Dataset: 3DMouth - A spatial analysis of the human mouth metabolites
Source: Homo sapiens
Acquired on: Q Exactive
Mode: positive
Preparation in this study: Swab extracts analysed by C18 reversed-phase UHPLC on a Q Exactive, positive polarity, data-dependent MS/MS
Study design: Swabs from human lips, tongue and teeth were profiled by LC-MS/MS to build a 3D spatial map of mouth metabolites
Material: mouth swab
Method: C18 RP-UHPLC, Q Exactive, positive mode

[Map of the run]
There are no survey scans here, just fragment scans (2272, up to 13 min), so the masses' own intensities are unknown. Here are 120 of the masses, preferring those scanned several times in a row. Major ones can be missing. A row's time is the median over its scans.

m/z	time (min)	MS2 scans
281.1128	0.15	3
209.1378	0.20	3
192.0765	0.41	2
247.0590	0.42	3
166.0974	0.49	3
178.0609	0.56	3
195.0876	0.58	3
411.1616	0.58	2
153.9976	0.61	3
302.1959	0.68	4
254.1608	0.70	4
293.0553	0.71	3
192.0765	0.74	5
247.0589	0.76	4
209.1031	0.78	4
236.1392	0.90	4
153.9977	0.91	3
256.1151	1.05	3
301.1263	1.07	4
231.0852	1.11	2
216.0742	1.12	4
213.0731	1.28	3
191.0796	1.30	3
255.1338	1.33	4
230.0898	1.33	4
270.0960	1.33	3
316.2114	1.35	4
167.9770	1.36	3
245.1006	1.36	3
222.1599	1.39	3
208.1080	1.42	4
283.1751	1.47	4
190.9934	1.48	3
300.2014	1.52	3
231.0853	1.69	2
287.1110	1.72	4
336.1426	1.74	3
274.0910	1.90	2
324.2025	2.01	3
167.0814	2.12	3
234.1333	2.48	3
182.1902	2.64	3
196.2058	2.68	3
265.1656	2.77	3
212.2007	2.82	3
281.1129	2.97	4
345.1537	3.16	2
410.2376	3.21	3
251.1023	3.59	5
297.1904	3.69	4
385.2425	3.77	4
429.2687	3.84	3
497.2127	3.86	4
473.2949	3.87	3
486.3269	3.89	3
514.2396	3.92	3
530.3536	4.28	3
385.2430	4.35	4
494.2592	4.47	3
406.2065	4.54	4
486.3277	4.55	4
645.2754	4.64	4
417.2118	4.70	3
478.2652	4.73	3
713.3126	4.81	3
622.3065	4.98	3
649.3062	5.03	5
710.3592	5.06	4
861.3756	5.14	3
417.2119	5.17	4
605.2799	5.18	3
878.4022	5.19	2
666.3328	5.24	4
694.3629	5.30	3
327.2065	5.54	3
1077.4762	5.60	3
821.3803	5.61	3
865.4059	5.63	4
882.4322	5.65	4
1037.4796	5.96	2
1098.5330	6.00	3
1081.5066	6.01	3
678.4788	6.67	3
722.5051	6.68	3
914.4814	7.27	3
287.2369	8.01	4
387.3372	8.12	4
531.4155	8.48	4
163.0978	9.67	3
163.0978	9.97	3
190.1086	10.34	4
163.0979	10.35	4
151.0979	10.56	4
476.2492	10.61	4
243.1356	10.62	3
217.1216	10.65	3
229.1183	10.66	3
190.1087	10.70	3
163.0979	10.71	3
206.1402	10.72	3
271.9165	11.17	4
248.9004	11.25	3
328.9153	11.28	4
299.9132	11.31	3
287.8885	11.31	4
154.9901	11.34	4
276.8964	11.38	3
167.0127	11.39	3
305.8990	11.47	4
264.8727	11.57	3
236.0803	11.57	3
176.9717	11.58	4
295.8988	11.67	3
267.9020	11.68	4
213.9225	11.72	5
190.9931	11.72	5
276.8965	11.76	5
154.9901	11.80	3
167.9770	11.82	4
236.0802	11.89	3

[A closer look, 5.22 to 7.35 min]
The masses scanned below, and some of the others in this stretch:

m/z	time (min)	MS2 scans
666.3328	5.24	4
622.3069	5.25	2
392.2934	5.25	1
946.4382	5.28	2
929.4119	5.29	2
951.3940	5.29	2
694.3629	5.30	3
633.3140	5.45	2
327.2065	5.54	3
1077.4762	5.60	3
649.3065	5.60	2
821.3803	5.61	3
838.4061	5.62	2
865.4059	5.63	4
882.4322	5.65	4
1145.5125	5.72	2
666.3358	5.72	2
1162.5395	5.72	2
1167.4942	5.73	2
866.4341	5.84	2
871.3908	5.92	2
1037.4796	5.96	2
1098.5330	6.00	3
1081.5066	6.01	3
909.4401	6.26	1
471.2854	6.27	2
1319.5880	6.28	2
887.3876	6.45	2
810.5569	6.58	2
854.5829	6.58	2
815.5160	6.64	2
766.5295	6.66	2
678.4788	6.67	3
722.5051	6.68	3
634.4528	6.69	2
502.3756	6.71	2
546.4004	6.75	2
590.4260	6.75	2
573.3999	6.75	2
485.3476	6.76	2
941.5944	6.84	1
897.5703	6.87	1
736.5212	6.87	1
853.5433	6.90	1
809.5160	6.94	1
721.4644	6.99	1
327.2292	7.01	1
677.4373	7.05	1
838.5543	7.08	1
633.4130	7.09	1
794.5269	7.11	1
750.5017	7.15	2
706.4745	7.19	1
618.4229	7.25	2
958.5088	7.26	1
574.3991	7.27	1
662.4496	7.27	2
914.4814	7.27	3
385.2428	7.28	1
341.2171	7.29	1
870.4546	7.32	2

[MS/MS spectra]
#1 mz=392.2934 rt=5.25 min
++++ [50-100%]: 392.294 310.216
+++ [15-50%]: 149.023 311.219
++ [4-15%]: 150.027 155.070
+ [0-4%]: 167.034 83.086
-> Ranked ion formulas (unconfirmed): C20H43NO4P+ 0.08.

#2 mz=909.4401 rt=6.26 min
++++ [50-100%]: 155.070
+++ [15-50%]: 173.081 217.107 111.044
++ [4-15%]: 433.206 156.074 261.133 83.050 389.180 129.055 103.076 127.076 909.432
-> Fragments with one fitting formula: 111.044 C6H7O2+, 103.076 C5H11O2+, 83.050 C5H7O+.

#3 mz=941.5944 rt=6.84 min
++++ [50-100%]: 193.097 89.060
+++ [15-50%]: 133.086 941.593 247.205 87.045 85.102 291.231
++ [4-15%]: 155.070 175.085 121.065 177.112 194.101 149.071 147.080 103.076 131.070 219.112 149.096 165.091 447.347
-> Fragments with one fitting formula: 103.076 C5H11O2+, 89.060 C4H9O2+, 87.045 C4H7O2+, 85.102 C6H13+. Commonly read as 89.060 (polyethylene glycol unit), though other structures fit.

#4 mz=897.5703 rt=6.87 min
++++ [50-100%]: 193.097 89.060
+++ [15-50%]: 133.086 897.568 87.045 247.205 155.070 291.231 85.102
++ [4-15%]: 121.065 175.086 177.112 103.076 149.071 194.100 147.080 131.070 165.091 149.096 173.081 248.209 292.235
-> Fragments with one fitting formula: 103.076 C5H11O2+, 89.060 C4H9O2+, 87.045 C4H7O2+, 85.102 C6H13+. Commonly read as 89.060 (polyethylene glycol unit), though other structures fit.

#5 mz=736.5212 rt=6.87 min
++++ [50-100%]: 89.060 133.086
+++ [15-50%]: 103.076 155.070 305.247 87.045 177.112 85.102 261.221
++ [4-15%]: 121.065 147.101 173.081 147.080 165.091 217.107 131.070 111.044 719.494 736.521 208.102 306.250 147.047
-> Likely formula C38H70O12 ([M+NH4]+, ion C38H74NO12+). Estimated probability 0.70.
Structure candidates for C38H70O12 [M+NH4]+, most likely first: CCCCCCCCCCc1ccc(OCCOCCOCCOCCOCCOCCOCCOCCOCCOCCOCCO)cc1 (in silico) (0.09); CCCCCCCCCc1ccc(OCCOCCOCCOCCOCCOCCOCCOCCOCCOCCOCCOC)cc1 (0.04); not listed (0.87)
Annotated peaks: 736.521 precursor; 719.494 C38H71O12+ (loss of NH3); 305.247 C20H33O2+; 261.221 C18H29O+; 217.107 C10H17O5+; 177.112 C8H17O4+; 173.081 C8H13O4+; 165.091 C10H13O2+; 147.101 C7H15O3+; 147.080 C10H11O+; 131.070 C6H11O3+; 121.065 C8H9O+; 111.044 C6H7O2+; 103.076 C5H11O2+; 89.060 C4H9O2+; 87.045 C4H7O2+; 85.102 C6H13+

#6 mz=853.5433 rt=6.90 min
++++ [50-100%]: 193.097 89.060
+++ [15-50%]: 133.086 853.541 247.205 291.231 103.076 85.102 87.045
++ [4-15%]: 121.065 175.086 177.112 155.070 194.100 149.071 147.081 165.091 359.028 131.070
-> Fragments with one fitting formula: 103.076 C5H11O2+, 89.060 C4H9O2+, 87.045 C4H7O2+, 85.102 C6H13+. Commonly read as 89.060 (polyethylene glycol unit), though other structures fit.

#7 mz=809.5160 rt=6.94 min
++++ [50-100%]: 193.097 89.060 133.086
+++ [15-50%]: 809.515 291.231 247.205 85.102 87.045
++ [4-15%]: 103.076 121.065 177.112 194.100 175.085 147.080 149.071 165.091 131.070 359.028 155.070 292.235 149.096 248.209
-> Fragments with one fitting formula: 103.076 C5H11O2+, 89.060 C4H9O2+, 87.045 C4H7O2+, 85.102 C6H13+. Commonly read as 89.060 (polyethylene glycol unit), though other structures fit.

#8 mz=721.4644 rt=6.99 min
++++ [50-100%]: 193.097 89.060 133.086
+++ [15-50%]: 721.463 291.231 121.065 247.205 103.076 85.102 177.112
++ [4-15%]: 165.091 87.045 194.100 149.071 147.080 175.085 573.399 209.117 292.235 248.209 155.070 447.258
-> Fragments with one fitting formula: 103.076 C5H11O2+, 89.060 C4H9O2+, 87.045 C4H7O2+, 85.102 C6H13+. Commonly read as 89.060 (polyethylene glycol unit), though other structures fit.

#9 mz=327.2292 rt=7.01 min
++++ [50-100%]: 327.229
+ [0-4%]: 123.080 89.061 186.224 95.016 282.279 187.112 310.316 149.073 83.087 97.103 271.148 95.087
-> Ion formula probably C20H32NaO2+. A better scan would help confirm this.

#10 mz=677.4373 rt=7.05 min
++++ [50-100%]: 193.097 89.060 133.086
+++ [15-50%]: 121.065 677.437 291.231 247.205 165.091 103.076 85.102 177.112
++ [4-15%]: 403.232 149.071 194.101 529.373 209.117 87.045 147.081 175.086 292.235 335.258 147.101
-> Ranked ion formulas (unconfirmed): C37H61N2O9+ 0.20. Fragments with one fitting formula: 103.076 C5H11O2+, 89.060 C4H9O2+, 87.045 C4H7O2+, 85.102 C6H13+. Commonly read as 89.060 (polyethylene glycol unit), though other structures fit.

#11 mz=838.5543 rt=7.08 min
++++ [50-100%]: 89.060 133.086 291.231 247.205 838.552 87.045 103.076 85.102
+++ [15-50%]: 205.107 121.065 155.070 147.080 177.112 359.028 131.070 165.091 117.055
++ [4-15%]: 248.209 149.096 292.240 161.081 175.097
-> Fragments with one fitting formula: 117.055 C5H9O3+, 103.076 C5H11O2+, 89.060 C4H9O2+, 87.045 C4H7O2+, 85.102 C6H13+. Commonly read as 89.060 (polyethylene glycol unit), though other structures fit.

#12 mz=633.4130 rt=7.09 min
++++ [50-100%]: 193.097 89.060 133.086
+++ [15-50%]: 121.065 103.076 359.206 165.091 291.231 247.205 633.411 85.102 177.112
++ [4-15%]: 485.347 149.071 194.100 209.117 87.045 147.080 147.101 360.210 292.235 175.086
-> Fragments with one fitting formula: 103.076 C5H11O2+, 89.060 C4H9O2+, 87.045 C4H7O2+, 85.102 C6H13+. Commonly read as 89.060 (polyethylene glycol unit), though other structures fit.

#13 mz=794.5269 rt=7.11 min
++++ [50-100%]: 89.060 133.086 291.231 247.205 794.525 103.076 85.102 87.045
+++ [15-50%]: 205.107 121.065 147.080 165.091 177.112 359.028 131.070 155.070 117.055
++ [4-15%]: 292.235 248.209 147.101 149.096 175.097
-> Ion formula probably C40H76NO14+. Estimated probability 0.59.
Structure candidates for C40H72O14 [M+NH4]+, most likely first: CCCCCCCCCc1ccc(OCCOCCOCCOCCOCCOCCOCCOCCOCCOCCOCCOCCC(=O)O)cc1 (0.13); not listed (0.87)
Annotated peaks: 794.525 precursor; 291.231 C19H31O2+; 247.205 C17H27O+; 205.107 C9H17O5+; 177.112 C8H17O4+; 175.097 C8H15O4+; 165.091 C10H13O2+; 149.096 C10H13O+; 147.101 C7H15O3+; 147.080 C10H11O+; 131.070 C6H11O3+; 121.065 C8H9O+; 117.055 C5H9O3+; 103.076 C5H11O2+; 89.060 C4H9O2+; 87.045 C4H7O2+; 85.102 C6H13+

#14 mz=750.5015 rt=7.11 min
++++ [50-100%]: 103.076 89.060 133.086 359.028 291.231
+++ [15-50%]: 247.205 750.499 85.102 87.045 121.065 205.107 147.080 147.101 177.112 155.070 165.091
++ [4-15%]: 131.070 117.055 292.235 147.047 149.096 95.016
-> Likely formula C38H68O13 ([M+NH4]+, ion C38H72NO13+). Estimated probability 0.72.
Structure candidates for C38H68O13 [M+NH4]+, most likely first: CCCCCCCCCc1ccc(OCCOCCOCCOCCOCCOCCOCCOCCOCCOCCOCCC(=O)O)cc1 (0.24); CCCCCCCCCc1ccc(OCCOCCOCCOCCOCCOCCOCCOCCOCCOCCOCC(=O)OC)cc1 (0.04); not listed (0.72)
Annotated peaks: 750.499 precursor; 291.231 C19H31O2+; 247.205 C17H27O+; 205.107 C9H17O5+; 177.112 C8H17O4+; 165.091 C10H13O2+; 149.096 C10H13O+; 147.101 C7H15O3+; 147.080 C10H11O+; 131.070 C6H11O3+; 121.065 C8H9O+; 117.055 C5H9O3+; 103.076 C5H11O2+; 89.060 C4H9O2+; 87.045 C4H7O2+; 85.102 C6H13+

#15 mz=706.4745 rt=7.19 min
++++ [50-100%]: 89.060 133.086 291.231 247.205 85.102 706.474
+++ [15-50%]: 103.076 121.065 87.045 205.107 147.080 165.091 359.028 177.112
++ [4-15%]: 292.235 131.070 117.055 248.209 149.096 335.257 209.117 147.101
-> [M+NH4]+ of C36H64O12; a weak lead is CCCCCCCCCc1ccc(OCCOCCOCCOCCOCCOCCOCCOCCOCCOCCC(=O)O)cc1 or something close to it. Estimated probability 0.50.
Structure candidates for C36H64O12 [M+NH4]+, most likely first: CCCCCCCCCc1ccc(OCCOCCOCCOCCOCCOCCOCCOCCOCCOCCC(=O)O)cc1 (0.10); CCCCCCCCCc1ccc(OCCOCCOCCOCCOCCOCCOCCOCCOCCOCC(=O)OC)cc1 (0.05); not listed (0.85)
Annotated peaks: 706.474 precursor; 335.257 C21H35O3+; 291.231 C19H31O2+; 247.205 C17H27O+; 209.117 C12H17O3+; 205.107 C9H17O5+; 177.112 C8H17O4+; 165.091 C10H13O2+; 149.096 C10H13O+; 147.101 C7H15O3+; 147.080 C10H11O+; 131.070 C6H11O3+; 121.065 C8H9O+; 117.055 C5H9O3+; 103.076 C5H11O2+; 89.060 C4H9O2+; 87.045 C4H7O2+; 85.102 C6H13+

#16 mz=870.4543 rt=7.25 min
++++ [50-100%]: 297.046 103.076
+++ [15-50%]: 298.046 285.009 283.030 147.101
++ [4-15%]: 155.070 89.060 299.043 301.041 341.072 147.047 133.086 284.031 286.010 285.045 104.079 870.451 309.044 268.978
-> Fragments with one fitting formula: 103.076 C5H11O2+, 89.060 C4H9O2+.

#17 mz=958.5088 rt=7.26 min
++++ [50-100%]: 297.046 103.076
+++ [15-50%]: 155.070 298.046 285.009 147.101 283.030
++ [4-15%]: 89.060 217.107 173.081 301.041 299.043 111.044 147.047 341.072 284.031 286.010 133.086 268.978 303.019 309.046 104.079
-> Fragments with one fitting formula: 111.044 C6H7O2+, 103.076 C5H11O2+, 89.060 C4H9O2+.

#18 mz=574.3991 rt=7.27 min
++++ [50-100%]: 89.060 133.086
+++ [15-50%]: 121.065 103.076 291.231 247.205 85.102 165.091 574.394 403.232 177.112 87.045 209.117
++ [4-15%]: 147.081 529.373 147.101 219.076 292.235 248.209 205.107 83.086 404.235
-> [M+NH4]+ of C30H52O9; a weak lead is CCCCCCCCCc1ccc(OCCOCCOCCOCCOCCOCCOCCC(=O)O)cc1 or something close to it. Estimated probability 0.51.
Structure candidates for C30H52O9 [M+NH4]+, most likely first: CCCCCCCCCc1ccc(OCCOCCOCCOCCOCCOCCOCCC(=O)O)cc1 (0.29); CCCCCCCCCc1ccc(OCCOCCOCCOCCOCCOCCOCCOC=O)cc1 (in silico) (0.04); not listed (0.67)
Annotated peaks: 574.394 precursor; 529.373 C29H53O8+ (loss of CH3NO); 403.232 C20H35O8+ (loss of C10H21NO); 291.231 C19H31O2+; 247.205 C17H27O+; 209.117 C12H17O3+; 205.107 C9H17O5+; 177.112 C8H17O4+; 165.091 C10H13O2+; 147.101 C7H15O3+; 147.081 C10H11O+; 121.065 C8H9O+; 103.076 C5H11O2+; 89.060 C4H9O2+; 87.045 C4H7O2+; 85.102 C6H13+; 83.086 C6H11+

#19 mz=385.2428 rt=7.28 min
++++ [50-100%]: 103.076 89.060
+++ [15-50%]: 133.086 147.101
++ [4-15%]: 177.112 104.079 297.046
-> [M+H]+ of C17H36O9; a weak lead is COCCOCCOCCOCCOCCOCCOCCOCCO or something close to it. Estimated probability 0.51. Likely class: Organooxygen compounds.
Structure candidates for C17H36O9 [M+H]+, most likely first: COCCOCCOCCOCCOCCOCCOCCOCCO (0.39); not listed (0.61)
Annotated peaks: 177.112 C8H17O4+; 147.101 C7H15O3+; 103.076 C5H11O2+; 89.060 C4H9O2+

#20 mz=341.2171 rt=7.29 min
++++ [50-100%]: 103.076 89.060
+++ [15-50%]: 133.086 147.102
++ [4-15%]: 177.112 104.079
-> [M+H]+ of C15H32O8; a weak lead is COCCOCCOCCOCCOCCOCCOCCO or something close to it. Estimated probability 0.52. Likely class: Organooxygen compounds.
Structure candidates for C15H32O8 [M+H]+, most likely first: COCCOCCOCCOCCOCCOCCOCCO (0.41); not listed (0.59)
Annotated peaks: 177.112 C8H17O4+ (loss of C7H16O4); 147.102 C7H15O3+ (loss of C8H18O5); 103.076 C5H11O2+; 89.060 C4H9O2+

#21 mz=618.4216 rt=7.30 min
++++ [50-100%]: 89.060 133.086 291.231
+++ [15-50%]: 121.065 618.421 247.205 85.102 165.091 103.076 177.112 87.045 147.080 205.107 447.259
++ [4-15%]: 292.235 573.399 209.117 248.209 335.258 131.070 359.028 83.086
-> Likely formula C32H56O10 ([M+NH4]+, ion C32H60NO10+). Estimated probability 0.76.
Annotated peaks: 618.421 precursor; 573.399 C31H57O9+ (loss of CH3NO); 447.259 C22H39O9+ (loss of C10H21NO); 335.258 C21H35O3+; 291.231 C19H31O2+; 247.205 C17H27O+; 209.117 C12H17O3+; 205.107 C9H17O5+; 177.112 C8H17O4+; 165.091 C10H13O2+; 147.080 C10H11O+; 131.070 C6H11O3+; 121.065 C8H9O+; 103.076 C5H11O2+; 89.060 C4H9O2+; 87.045 C4H7O2+; 85.102 C6H13+; 83.086 C6H11+

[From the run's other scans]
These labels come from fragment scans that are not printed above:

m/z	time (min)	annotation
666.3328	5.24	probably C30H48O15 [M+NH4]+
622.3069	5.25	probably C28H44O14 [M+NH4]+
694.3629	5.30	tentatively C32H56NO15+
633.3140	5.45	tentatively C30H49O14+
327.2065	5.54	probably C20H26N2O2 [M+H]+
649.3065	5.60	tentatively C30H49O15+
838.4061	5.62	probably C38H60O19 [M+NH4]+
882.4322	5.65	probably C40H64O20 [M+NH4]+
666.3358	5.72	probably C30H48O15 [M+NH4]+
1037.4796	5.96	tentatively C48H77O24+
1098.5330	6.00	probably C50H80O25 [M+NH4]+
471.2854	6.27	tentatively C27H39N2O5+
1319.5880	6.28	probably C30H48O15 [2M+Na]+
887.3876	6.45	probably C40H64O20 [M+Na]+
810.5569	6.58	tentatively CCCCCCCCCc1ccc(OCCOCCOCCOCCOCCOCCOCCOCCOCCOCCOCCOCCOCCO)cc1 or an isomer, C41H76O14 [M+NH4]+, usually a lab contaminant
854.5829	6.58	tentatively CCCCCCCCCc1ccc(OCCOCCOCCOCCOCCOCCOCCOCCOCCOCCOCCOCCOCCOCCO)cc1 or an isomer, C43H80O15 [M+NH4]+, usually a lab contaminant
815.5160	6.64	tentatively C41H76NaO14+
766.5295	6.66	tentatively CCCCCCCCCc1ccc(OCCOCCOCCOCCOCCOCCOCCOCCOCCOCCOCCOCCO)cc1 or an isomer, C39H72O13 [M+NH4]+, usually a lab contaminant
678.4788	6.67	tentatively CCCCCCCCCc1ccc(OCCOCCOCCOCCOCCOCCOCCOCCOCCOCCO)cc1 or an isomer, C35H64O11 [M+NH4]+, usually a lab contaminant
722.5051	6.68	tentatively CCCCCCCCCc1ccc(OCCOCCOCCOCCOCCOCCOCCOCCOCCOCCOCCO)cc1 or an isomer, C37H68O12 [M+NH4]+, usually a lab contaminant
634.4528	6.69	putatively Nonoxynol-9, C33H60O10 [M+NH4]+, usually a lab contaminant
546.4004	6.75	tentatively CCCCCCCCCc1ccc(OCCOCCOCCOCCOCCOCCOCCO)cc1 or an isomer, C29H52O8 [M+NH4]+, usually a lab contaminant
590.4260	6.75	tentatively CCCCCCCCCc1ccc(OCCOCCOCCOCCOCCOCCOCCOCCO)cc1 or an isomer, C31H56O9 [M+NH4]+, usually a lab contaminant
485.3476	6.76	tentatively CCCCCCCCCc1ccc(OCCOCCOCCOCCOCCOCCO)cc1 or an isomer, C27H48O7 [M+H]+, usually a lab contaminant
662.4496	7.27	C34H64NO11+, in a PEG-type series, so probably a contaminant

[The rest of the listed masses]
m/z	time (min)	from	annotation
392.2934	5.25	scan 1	unlabelled
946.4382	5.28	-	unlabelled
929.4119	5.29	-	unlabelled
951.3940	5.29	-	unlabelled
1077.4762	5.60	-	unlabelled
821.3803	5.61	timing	probably [M+H]+ of the molecule that gives 838.4061 (C38H60O19)
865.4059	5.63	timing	probably [M+H]+ of the molecule that gives 882.4322 (C40H64O20)
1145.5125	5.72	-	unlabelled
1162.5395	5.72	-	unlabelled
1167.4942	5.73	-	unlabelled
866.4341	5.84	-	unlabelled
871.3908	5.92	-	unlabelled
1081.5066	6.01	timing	probably [M+H]+ of the molecule that gives 1098.5330 (C50H80O25)
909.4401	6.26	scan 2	unlabelled
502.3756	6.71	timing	probably [M+NH4]+ of the molecule that gives 485.3476 (tentatively CCCCCCCCCc1ccc(OCCOCCOCCOCCOCCOCCO)cc1 or an isomer), usually a lab contaminant
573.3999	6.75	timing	probably [M+H]+ of the molecule that gives 590.4260 (tentatively CCCCCCCCCc1ccc(OCCOCCOCCOCCOCCOCCOCCOCCO)cc1 or an isomer), usually a lab contaminant
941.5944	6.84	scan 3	unlabelled
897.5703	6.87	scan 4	unlabelled
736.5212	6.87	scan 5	probably C38H70O12 [M+NH4]+
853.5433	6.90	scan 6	unlabelled
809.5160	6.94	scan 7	unlabelled
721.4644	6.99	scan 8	unlabelled
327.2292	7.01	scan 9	tentatively C20H32NaO2+
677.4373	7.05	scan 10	unlabelled
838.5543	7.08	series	probably a PEG-type polymer or detergent, one of a series with steps of C2H4O
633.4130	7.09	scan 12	unlabelled
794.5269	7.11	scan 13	tentatively C40H76NO14+, in a PEG-type series, so probably a contaminant
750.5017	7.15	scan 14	probably C38H68O13 [M+NH4]+, in a PEG-type series, so probably a contaminant
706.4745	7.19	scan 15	tentatively CCCCCCCCCc1ccc(OCCOCCOCCOCCOCCOCCOCCOCCOCCOCCC(=O)O)cc1 or an isomer, C36H64O12 [M+NH4]+, usually a lab contaminant
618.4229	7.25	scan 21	probably C32H56O10 [M+NH4]+, in a PEG-type series, so probably a contaminant
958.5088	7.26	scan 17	unlabelled
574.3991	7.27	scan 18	tentatively CCCCCCCCCc1ccc(OCCOCCOCCOCCOCCOCCOCCC(=O)O)cc1 or an isomer, C30H52O9 [M+NH4]+, usually a lab contaminant
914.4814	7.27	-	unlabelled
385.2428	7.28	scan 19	tentatively COCCOCCOCCOCCOCCOCCOCCOCCO or an isomer, C17H36O9 [M+H]+, usually a lab contaminant
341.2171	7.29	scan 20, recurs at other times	tentatively COCCOCCOCCOCCOCCOCCOCCO or an isomer, C15H32O8 [M+H]+, usually a lab contaminant (perhaps background, or a peak's tail)
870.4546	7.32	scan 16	unlabelled

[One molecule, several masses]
- At 5.62 min, 2 masses probably come from one molecule, C38H60O19: 838.4061 [M+NH4]+ and 821.3803 [M+H]+.
- At 5.65 min, 2 masses probably come from one molecule, C40H64O20: 882.4322 [M+NH4]+ and 865.4059 [M+H]+.
- At 6.00 min, 2 masses probably come from one molecule, C50H80O25: 1098.5330 [M+NH4]+ and 1081.5066 [M+H]+.
- At 6.75 min, 2 masses probably come from one molecule, tentatively CCCCCCCCCc1ccc(OCCOCCOCCOCCOCCOCCOCCOCCO)cc1 or an isomer (C31H56O9), usually a lab contaminant: 590.4260 [M+NH4]+ and 573.3999 [M+H]+.
- At 6.76 min, 2 masses probably come from one molecule, tentatively CCCCCCCCCc1ccc(OCCOCCOCCOCCOCCOCCO)cc1 or an isomer (C27H48O7), usually a lab contaminant: 485.3476 [M+H]+ and 502.3756 [M+NH4]+.